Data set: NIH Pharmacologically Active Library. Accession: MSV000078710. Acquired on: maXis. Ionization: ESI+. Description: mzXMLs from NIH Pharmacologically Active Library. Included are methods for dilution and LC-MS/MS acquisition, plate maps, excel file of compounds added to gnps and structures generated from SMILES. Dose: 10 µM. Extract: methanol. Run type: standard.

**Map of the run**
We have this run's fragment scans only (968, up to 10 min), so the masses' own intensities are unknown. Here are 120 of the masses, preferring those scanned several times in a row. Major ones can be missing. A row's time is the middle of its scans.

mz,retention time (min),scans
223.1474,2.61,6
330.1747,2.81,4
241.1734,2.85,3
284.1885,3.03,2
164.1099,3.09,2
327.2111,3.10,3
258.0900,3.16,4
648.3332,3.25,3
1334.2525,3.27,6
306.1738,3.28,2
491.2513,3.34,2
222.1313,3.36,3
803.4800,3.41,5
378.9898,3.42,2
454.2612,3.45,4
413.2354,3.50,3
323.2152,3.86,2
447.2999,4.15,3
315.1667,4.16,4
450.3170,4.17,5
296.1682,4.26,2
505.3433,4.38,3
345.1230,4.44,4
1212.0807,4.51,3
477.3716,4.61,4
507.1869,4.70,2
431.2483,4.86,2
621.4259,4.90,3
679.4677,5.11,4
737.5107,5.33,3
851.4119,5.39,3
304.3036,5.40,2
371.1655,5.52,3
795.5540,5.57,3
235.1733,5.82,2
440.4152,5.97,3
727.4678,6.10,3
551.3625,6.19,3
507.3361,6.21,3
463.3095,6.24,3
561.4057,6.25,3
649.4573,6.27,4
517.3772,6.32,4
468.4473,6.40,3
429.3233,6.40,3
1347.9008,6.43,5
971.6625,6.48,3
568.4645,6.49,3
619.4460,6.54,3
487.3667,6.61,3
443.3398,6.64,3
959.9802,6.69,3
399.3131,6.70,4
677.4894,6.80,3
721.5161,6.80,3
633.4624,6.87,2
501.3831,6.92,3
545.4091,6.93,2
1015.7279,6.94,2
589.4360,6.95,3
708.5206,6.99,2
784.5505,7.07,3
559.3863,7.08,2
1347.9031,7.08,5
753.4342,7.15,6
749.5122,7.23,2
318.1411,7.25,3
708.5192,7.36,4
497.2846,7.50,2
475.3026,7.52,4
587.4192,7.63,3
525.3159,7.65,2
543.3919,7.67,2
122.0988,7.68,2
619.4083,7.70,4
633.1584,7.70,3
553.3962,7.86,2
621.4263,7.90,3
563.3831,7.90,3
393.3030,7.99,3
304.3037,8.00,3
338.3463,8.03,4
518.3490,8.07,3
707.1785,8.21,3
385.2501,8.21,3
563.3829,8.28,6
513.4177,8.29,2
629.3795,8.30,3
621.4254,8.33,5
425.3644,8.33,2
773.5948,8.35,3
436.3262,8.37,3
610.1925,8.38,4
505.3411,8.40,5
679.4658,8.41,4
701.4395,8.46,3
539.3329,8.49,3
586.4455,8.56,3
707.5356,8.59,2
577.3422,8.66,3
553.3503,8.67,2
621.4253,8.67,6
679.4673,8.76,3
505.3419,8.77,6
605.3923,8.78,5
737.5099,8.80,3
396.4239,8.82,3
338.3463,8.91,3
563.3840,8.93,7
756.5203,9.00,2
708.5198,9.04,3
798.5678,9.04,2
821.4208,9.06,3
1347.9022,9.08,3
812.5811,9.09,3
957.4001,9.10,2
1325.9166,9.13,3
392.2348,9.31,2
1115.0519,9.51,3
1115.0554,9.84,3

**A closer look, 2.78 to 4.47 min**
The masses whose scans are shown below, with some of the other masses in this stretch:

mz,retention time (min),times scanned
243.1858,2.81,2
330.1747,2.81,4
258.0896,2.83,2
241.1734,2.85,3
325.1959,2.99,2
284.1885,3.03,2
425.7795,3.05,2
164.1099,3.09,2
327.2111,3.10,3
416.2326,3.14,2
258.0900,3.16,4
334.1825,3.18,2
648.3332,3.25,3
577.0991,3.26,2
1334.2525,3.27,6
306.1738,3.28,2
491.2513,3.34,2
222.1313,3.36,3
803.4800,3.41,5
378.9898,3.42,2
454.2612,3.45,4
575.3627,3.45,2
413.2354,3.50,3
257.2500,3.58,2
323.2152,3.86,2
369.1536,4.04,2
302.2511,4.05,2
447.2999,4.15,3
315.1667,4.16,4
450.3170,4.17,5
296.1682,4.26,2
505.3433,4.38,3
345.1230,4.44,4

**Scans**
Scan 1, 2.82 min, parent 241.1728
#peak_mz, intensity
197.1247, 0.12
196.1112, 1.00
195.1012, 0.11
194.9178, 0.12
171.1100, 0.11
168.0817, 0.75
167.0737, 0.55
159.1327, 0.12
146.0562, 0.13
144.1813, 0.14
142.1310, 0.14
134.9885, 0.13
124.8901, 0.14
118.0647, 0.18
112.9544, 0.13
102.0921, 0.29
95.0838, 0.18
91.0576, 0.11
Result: [M+H]+ of C16H20N2, probably pheniramine, CN(C)CCC(c1ccccc1)c1ccccn1. Class: Pyridines and derivatives.
Peak assignments:
  196.1112 C14H14N+ loss of C2H7N
  168.0817 C12H10N+ (*C(c1ccccc1)c1ccccn1)
  118.0647 C8H8N+
  95.0838 C7H11+
Possible structures for C16H20N2 [M+H]+ (probability):
  pheniramine, CN(C)CCC(c1ccccc1)c1ccccn1: 0.79
  not listed: 0.21

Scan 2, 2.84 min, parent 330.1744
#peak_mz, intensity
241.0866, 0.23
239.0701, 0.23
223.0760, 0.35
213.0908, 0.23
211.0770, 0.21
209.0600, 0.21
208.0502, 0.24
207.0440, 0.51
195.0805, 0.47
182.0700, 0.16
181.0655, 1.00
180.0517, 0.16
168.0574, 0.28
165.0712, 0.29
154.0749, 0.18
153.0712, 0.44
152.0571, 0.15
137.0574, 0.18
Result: [M+H]+ of C19H23NO4; best candidate, uncertain: Sinomenine, COC1=CC2C3Cc4ccc(OC)c(O)c4C2(CCN3C)CC1=O.
Peak assignments:
  241.0866 C15H13O3+ loss of C4H11NO
  213.0908 C14H13O2+
  211.0770 C14H11O2+
  195.0805 C14H11O+
  181.0655 C13H9O+
  165.0712 C13H9+
  153.0712 C12H9+
  137.0574 C8H9O2+
Possible structures for C19H23NO4 [M+H]+ (probability):
  Sinomenine, COC1=CC2C3Cc4ccc(OC)c(O)c4C2(CCN3C)CC1=O: 0.56
  Salutaridinol, COC1=CC23CCN(C)C(Cc4ccc(OC)c(O)c42)C3=CC1O: 0.08
  Isosinomenine, COC1=CC23CCN(C)C(Cc4ccc(OC)c(O)c42)C3CC1=O: 0.05
  not listed: 0.31

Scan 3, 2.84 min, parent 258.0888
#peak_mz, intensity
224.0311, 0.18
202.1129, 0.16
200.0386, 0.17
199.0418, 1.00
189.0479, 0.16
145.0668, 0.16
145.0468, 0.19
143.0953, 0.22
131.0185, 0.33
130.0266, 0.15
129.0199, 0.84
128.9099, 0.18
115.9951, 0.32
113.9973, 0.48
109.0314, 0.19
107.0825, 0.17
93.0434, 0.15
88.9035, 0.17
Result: Best ion formula, uncertain: C8H13ClN7O+. Much of the strong signal is not assigned to this ion.

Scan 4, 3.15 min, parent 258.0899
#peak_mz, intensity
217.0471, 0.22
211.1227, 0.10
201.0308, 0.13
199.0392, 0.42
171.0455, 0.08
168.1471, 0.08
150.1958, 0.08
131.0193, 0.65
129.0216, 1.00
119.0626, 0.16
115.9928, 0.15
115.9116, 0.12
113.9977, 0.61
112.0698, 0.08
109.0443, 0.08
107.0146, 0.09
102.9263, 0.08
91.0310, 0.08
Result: [M+H]+ of C8H12ClN7O; best candidate, uncertain: n,n-dimethylamiloride, CN(C)c1nc(N)c(C(=O)NC(=N)N)nc1Cl.
Peak assignments:
  199.0392 C7H8ClN4O+ loss of CH5N3
  129.0216 C5H6ClN2+
Possible structures for C8H12ClN7O [M+H]+ (probability):
  n,n-dimethylamiloride, CN(C)c1nc(N)c(C(=O)NC(=N)N)nc1Cl: 0.56
  not listed: 0.44

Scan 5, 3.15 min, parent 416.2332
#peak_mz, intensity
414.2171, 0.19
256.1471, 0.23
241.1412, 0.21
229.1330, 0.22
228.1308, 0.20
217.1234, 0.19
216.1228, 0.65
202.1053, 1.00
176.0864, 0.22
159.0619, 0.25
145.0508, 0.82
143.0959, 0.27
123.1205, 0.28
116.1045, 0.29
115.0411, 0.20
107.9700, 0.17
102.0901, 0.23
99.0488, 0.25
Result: Ion C20H34NO8+, likely [M+H]+ of C20H33NO8; structure open. This scan alone may not settle the call.
Peak assignments:
  241.1412 C13H21O4+
  216.1228 C10H18NO4+
  202.1053 C9H16NO4+
  145.0508 C6H9O4+
  102.0901 C5H12NO+
Possible structures for C20H33NO8 [M+H]+ (probability):
  COC(=O)CCC(=O)OCCN1C(C)(C)CC(OC(=O)CCC(=O)O)CC1(C)C (in silico): 0.13
  not listed: 0.87

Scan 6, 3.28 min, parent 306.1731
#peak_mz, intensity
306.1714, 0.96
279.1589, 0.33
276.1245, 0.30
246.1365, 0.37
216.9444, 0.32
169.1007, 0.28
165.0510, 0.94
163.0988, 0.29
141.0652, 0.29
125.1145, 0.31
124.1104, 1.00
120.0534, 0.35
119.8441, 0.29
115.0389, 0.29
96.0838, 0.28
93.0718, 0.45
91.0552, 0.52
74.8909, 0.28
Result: Best ion formula, uncertain: C17H24NO4+. This scan alone may not settle the call. Much of the strong signal is not assigned to this ion.

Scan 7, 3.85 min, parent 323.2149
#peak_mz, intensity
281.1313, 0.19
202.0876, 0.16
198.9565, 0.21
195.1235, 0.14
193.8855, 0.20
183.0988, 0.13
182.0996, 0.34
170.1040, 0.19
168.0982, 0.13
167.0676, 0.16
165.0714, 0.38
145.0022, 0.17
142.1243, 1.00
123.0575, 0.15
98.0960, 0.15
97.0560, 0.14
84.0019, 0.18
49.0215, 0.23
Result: Best ion formula, uncertain: C21H27N2O+. Much of the strong signal is not assigned to this ion.

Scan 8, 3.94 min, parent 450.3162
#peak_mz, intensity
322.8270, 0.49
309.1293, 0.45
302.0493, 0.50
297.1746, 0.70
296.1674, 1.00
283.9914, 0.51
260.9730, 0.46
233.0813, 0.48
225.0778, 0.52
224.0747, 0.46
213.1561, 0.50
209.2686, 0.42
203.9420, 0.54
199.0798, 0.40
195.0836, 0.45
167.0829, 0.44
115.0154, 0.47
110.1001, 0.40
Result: Best ion formula, uncertain: C28H40N3O2+. This scan alone may not settle the call. Much of the strong signal is not assigned to this ion.

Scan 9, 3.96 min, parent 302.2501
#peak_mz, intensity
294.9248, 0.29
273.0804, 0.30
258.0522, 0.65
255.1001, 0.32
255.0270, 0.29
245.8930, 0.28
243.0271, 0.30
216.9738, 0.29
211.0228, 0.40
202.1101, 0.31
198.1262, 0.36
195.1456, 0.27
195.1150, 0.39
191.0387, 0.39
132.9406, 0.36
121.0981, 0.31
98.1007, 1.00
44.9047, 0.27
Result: Best ion formula, uncertain: C20H32NO+. Much of the strong signal is not assigned to this ion.

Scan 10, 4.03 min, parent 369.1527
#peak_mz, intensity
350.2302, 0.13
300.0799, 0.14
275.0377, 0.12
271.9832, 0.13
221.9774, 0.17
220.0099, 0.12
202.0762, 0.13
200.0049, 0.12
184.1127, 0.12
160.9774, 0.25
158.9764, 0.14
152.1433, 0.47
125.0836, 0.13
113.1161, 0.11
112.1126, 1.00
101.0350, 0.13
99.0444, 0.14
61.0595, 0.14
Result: [M+H]+ of C19H26Cl2N2O; best candidate, uncertain: CN(C(=O)Cc1ccc(Cl)c(Cl)c1)C1CCCCC1N1CCCC1. Class: Benzene and substituted derivatives.
Peak assignments:
  184.1127 C13H14N+
  158.9764 C7H5Cl2+
  152.1433 C10H18N+
  112.1126 C7H14N+
Possible structures for C19H26Cl2N2O [M+H]+ (probability):
  CN(C(=O)Cc1ccc(Cl)c(Cl)c1)C1CCCCC1N1CCCC1: 0.56
  not listed: 0.44

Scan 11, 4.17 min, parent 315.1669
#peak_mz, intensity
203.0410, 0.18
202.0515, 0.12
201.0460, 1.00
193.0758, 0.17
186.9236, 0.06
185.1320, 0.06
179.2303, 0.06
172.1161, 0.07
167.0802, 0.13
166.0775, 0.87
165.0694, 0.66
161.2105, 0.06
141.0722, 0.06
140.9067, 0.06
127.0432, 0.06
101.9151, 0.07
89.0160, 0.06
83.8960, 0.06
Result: Likely calcium adduct ion: CaC18H27O2+. This scan alone may not settle the call.

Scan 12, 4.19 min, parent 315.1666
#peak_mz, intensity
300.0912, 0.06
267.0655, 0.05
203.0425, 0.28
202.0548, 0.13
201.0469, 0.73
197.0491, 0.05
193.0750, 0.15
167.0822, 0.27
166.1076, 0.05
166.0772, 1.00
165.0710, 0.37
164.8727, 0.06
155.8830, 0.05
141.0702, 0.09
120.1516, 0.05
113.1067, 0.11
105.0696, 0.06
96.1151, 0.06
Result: Likely calcium adduct ion: CaC18H27O2+. This scan alone may not settle the call.

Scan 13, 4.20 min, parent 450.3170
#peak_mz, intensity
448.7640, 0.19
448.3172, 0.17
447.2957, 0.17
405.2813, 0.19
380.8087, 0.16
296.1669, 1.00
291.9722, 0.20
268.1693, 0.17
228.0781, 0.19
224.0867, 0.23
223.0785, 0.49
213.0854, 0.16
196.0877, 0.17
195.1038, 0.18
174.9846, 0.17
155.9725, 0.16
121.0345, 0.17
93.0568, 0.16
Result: The ion is C28H40N3O2+. This scan alone may not settle the call. Much of the strong signal is not assigned to this ion.

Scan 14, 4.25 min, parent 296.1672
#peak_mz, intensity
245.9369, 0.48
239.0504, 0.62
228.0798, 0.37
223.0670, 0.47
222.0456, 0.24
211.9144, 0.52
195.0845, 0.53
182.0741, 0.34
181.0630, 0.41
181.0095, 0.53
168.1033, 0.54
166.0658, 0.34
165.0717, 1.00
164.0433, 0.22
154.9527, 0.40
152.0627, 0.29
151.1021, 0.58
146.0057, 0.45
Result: The ion is C19H22NO2+. May be an in-source fragment. Much of the strong signal is not assigned to this ion.

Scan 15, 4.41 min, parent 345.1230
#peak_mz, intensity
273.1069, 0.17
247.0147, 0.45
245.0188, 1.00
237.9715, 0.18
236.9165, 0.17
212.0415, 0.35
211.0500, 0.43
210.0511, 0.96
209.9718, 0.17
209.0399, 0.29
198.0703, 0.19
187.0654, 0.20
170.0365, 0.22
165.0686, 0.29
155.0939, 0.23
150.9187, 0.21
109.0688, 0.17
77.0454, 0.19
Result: The ion is C19H22ClN2S+. This scan alone may not settle the call. Much of the strong signal is not assigned to this ion.

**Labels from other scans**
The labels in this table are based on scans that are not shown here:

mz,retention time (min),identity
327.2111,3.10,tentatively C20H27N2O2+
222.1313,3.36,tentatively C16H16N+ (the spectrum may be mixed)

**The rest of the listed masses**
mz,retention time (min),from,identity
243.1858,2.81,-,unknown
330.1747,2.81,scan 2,"tentatively Sinomenine, C19H23NO4 [M+H]+"
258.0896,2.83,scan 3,tentatively C8H13ClN7O+ (the spectrum may be mixed)
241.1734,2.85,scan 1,"likely pheniramine, C16H20N2 [M+H]+"
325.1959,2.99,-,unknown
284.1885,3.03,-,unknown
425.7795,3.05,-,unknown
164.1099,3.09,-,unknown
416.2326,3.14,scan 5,probably C20H33NO8 [M+H]+
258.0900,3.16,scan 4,"tentatively n,n-dimethylamiloride, C8H12ClN7O [M+H]+"
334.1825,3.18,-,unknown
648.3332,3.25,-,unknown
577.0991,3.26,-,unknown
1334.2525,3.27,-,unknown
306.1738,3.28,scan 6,tentatively C17H24NO4+ (the spectrum may be mixed)
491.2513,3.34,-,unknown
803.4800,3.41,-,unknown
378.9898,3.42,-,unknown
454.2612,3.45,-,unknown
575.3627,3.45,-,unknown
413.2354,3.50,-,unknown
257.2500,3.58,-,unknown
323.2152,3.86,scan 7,tentatively C21H27N2O+ (the spectrum may be mixed)
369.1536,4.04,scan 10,"tentatively CN(C(=O)Cc1ccc(Cl)c(Cl)c1)C1CCCCC1N1CCCC1, C19H26Cl2N2O [M+H]+"
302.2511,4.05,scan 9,tentatively C20H32NO+ (the spectrum may be mixed)
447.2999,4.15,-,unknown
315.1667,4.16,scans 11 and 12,probably a calcium adduct ion
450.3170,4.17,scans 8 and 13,tentatively C28H40N3O2+ (the spectrum may be mixed)
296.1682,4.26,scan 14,probably C19H22NO2+ (the spectrum may be mixed)
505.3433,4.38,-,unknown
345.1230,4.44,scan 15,probably C19H22ClN2S+ (the spectrum may be mixed)